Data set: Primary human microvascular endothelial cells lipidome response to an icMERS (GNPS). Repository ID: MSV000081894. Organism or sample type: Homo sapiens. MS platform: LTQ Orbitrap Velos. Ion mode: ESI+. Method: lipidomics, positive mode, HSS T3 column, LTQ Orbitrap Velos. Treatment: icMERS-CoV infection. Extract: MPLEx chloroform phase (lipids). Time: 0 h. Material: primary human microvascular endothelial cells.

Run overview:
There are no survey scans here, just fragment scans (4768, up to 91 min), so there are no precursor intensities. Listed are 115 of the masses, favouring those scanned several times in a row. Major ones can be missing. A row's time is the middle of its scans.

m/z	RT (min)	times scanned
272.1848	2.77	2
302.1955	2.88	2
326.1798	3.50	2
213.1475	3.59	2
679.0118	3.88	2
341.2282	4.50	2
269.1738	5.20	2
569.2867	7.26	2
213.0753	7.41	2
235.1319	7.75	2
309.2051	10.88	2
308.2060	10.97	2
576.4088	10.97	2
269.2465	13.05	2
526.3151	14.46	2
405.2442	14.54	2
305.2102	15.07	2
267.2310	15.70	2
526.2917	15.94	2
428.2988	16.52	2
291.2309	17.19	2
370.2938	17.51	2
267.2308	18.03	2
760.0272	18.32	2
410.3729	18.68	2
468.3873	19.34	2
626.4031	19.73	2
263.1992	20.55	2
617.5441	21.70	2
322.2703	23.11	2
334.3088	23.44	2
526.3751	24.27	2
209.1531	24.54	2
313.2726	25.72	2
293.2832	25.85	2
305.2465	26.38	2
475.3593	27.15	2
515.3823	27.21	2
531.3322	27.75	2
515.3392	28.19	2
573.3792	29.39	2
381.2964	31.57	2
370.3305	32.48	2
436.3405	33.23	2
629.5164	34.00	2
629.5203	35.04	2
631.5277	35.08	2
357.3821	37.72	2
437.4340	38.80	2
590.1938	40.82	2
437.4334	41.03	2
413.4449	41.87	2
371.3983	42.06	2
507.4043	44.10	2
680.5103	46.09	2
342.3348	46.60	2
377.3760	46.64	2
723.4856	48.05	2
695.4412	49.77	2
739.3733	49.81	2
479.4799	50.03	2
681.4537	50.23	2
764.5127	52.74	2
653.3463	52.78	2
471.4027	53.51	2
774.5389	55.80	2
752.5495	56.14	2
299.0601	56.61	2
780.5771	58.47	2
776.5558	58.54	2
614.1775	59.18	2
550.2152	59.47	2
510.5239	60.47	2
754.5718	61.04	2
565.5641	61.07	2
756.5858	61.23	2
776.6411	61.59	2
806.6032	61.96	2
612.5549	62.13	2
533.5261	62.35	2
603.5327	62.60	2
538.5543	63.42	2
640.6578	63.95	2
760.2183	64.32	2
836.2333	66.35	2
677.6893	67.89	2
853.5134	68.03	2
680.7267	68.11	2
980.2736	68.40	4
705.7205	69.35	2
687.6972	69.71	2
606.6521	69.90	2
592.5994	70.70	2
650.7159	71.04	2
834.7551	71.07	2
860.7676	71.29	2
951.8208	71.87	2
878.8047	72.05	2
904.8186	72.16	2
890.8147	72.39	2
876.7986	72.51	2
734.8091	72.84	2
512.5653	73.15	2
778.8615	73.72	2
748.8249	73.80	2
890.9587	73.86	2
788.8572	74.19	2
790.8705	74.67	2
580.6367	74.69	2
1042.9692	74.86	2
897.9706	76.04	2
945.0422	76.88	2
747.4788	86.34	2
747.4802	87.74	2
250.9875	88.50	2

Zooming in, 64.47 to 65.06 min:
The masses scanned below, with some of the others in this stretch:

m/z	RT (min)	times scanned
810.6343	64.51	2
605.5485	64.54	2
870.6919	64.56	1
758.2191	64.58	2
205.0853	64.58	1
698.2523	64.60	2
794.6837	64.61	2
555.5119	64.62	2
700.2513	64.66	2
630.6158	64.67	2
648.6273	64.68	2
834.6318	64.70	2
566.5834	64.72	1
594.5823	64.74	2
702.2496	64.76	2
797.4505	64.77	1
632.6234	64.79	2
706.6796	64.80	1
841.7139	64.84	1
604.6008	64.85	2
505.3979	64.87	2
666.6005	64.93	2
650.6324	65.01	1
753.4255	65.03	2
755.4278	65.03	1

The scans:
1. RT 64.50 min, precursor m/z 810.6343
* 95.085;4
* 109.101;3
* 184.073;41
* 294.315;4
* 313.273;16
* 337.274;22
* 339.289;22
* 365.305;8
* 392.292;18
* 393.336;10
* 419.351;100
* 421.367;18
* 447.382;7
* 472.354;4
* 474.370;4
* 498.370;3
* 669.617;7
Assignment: Ion formula probably C47H89NO7P+.
Annotated peaks: m/z 95.085 C7H11+; m/z 184.073 C5H15NO4P+; m/z 313.273 C19H37O3+; m/z 337.274 C21H37O3+; m/z 339.289 C21H39O3+; m/z 365.305 C23H41O3+; m/z 392.292 C20H43NO4P+; m/z 393.336 C25H45O3+; m/z 419.351 C27H47O3+; m/z 421.367 C27H49O3+; m/z 447.382 C29H51O3+; m/z 474.370 C26H53NO4P+; m/z 669.617 C45H81O3+

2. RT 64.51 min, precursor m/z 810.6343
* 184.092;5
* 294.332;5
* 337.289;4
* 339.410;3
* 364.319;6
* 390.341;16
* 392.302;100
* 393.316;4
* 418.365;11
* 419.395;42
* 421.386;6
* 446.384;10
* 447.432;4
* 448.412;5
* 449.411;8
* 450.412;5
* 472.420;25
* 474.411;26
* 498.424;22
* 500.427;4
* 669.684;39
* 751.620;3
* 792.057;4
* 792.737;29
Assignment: A weak lead: PE 42:2, C47H90NO8P, [M+H-H2O]+.

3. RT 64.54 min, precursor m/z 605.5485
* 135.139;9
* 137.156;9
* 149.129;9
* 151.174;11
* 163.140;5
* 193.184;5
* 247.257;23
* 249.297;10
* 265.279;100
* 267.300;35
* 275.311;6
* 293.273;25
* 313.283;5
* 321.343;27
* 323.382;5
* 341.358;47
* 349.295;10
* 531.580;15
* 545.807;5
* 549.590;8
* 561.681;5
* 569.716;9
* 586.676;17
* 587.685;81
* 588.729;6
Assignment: Ion formula probably C39H73O4+.

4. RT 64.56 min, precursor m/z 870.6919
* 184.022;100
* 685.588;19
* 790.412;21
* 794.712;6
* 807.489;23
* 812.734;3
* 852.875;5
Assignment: Composition C50H97NO8P+; not identified further. This scan alone may not settle the call.

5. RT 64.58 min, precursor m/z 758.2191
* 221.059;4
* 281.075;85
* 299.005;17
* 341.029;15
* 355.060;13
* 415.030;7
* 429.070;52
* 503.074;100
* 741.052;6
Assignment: Likely siloxane background ion. This scan alone may not settle the call.

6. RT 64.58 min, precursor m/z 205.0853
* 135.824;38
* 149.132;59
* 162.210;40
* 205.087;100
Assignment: Ion formula probably C12H13O3+.

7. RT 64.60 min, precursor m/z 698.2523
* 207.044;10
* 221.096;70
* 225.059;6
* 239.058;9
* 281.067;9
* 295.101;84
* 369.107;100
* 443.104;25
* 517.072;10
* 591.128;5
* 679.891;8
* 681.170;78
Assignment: Likely siloxane background ion. This scan alone may not settle the call.

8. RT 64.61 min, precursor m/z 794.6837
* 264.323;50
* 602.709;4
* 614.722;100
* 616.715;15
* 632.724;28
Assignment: Composition C48H92NO7+; not identified further. This scan alone may not settle the call. Much of the strong signal is not assigned to this ion.

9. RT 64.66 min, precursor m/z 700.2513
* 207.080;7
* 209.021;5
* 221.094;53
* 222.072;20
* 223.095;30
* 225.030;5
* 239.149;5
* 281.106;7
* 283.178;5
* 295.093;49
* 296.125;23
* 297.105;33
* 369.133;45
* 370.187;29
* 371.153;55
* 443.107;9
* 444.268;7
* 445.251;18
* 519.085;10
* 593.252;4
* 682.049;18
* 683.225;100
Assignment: Likely siloxane background ion. This scan alone may not settle the call.

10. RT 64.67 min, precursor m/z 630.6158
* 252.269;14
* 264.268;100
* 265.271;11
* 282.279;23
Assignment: Composition C42H80NO2+; not identified further. Class: Sphingolipids.
Annotated peaks: m/z 252.269 C17H34N+; m/z 264.268 C18H34N+; m/z 282.279 C18H36NO+

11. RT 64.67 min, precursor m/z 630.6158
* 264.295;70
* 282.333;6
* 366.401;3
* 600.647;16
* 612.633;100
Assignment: Composition C42H80NO2+; not identified further. This scan alone may not settle the call. Much of the strong signal is not assigned to this ion.

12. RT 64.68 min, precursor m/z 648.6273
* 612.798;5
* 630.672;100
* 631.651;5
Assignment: Composition C42H82NO3+; not identified further. This scan alone may not settle the call. Much of the strong signal is not assigned to this ion.

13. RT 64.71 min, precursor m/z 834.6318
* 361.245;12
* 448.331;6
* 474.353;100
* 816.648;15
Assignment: Composition C49H89NO7P+; not identified further. This scan alone may not settle the call.

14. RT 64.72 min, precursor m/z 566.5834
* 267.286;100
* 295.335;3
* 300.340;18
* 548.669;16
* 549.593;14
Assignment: Ion formula probably C37H76NO2+. This scan alone may not settle the call. Much of the strong signal is not assigned to this ion.

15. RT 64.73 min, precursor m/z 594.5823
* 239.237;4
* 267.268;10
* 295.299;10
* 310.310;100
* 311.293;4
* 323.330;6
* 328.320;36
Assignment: Likely formula C38H75NO3 ([M+H]+, ion C38H76NO3+).
Annotated peaks: m/z 239.237 C16H31O+; m/z 267.268 C18H35O+; m/z 295.299 C20H39O+; m/z 310.310 C20H40NO+; m/z 311.293 C20H39O2+; m/z 323.330 C22H43O+; m/z 328.320 C20H42NO2+
Candidates for C38H75NO3 [M+H]+, with the chance of each: 18% 2-(octadecanoylamino)ethyl octadecanoate, CCCCCCCCCCCCCCCCCC(=O)NCCOC(=O)CCCCCCCCCCCCCCCCC; 3% N-(2-hydroxyethyl)-N-octadecanoyloctadecanamide, CCCCCCCCCCCCCCCCCC(=O)N(CCO)C(=O)CCCCCCCCCCCCCCCCC; 79% other

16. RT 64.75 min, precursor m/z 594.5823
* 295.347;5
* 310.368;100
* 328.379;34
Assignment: Composition C38H76NO3+; not identified further. This scan alone may not settle the call. Much of the strong signal is not assigned to this ion.

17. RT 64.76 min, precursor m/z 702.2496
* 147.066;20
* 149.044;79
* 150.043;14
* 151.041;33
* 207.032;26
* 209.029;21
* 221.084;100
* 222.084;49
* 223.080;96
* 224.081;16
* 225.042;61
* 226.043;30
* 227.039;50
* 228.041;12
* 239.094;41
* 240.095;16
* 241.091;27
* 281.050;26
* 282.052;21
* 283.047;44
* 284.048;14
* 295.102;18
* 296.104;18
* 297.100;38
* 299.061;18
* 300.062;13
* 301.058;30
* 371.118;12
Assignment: Unassigned.

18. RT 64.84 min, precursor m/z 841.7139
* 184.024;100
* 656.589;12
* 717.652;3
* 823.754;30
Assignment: Ion formula probably C49H98N2O6P+. This scan alone may not settle the call.

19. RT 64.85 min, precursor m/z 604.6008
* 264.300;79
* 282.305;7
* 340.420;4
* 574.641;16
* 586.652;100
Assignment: Composition C40H78NO2+; not identified further. This scan alone may not settle the call. Much of the strong signal is not assigned to this ion.

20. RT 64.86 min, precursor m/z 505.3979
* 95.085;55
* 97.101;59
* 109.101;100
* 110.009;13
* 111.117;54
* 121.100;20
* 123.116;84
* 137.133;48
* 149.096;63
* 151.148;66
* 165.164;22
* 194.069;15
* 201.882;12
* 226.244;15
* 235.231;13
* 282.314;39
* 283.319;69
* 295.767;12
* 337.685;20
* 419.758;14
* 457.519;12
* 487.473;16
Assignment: Low-mass fragments fit 151.148 C11H19+, 149.096 C10H13O+, 137.133 C10H17+, 123.116 C9H15+, 121.100 C9H13+, 111.117 C8H15+, 109.101 C8H13+, 97.101 C7H13+, 95.085 C7H11+.

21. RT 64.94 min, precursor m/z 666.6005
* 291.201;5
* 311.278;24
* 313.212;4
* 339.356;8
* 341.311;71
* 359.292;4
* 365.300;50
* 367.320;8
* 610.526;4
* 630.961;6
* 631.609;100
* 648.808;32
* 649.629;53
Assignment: Ion formula probably C41H80NO5+. Much of the strong signal is not assigned to this ion.

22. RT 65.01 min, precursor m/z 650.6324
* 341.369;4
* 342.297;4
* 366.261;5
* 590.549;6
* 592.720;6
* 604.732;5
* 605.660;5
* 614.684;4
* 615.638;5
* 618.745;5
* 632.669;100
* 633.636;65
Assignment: Likely inorganic or metal-containing ion.

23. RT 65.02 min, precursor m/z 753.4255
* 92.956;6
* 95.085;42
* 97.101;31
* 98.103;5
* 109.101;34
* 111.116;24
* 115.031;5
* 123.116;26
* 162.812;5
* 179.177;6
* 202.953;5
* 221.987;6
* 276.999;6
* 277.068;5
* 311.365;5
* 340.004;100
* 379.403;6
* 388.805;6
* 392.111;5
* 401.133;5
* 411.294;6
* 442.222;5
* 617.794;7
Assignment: Low-mass fragments fit 123.116 C9H15+, 111.116 C8H15+, 109.101 C8H13+, 97.101 C7H13+, 95.085 C7H11+.

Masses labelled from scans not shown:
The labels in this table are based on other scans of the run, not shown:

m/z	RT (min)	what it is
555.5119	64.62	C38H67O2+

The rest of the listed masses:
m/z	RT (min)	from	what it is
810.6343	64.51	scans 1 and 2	tentatively PE 42:2, C47H90NO8P [M+H-H2O]+
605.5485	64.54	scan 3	tentatively C39H73O4+
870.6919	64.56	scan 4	probably C50H97NO8P+
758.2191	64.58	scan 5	probably a siloxane background ion
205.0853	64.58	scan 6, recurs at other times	tentatively C12H13O3+ (perhaps background, or a peak's tail)
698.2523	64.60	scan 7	probably a siloxane background ion
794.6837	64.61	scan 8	probably C48H92NO7+ (the spectrum may be mixed)
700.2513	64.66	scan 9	probably a siloxane background ion
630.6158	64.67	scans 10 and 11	C42H80NO2+
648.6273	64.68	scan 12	probably C42H82NO3+ (the spectrum may be mixed)
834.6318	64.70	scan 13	probably C49H89NO7P+
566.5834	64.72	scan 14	tentatively C37H76NO2+ (the spectrum may be mixed)
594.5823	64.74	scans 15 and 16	probably C38H75NO3 [M+H]+
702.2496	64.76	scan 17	unknown
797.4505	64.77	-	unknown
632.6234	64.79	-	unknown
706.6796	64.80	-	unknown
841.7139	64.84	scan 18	tentatively C49H98N2O6P+
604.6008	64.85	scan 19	probably C40H78NO2+ (the spectrum may be mixed)
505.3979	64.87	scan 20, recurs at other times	unknown (perhaps background, or a peak's tail)
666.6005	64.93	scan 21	tentatively C41H80NO5+ (the spectrum may be mixed)
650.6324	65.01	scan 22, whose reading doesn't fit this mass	unknown
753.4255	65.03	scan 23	unknown
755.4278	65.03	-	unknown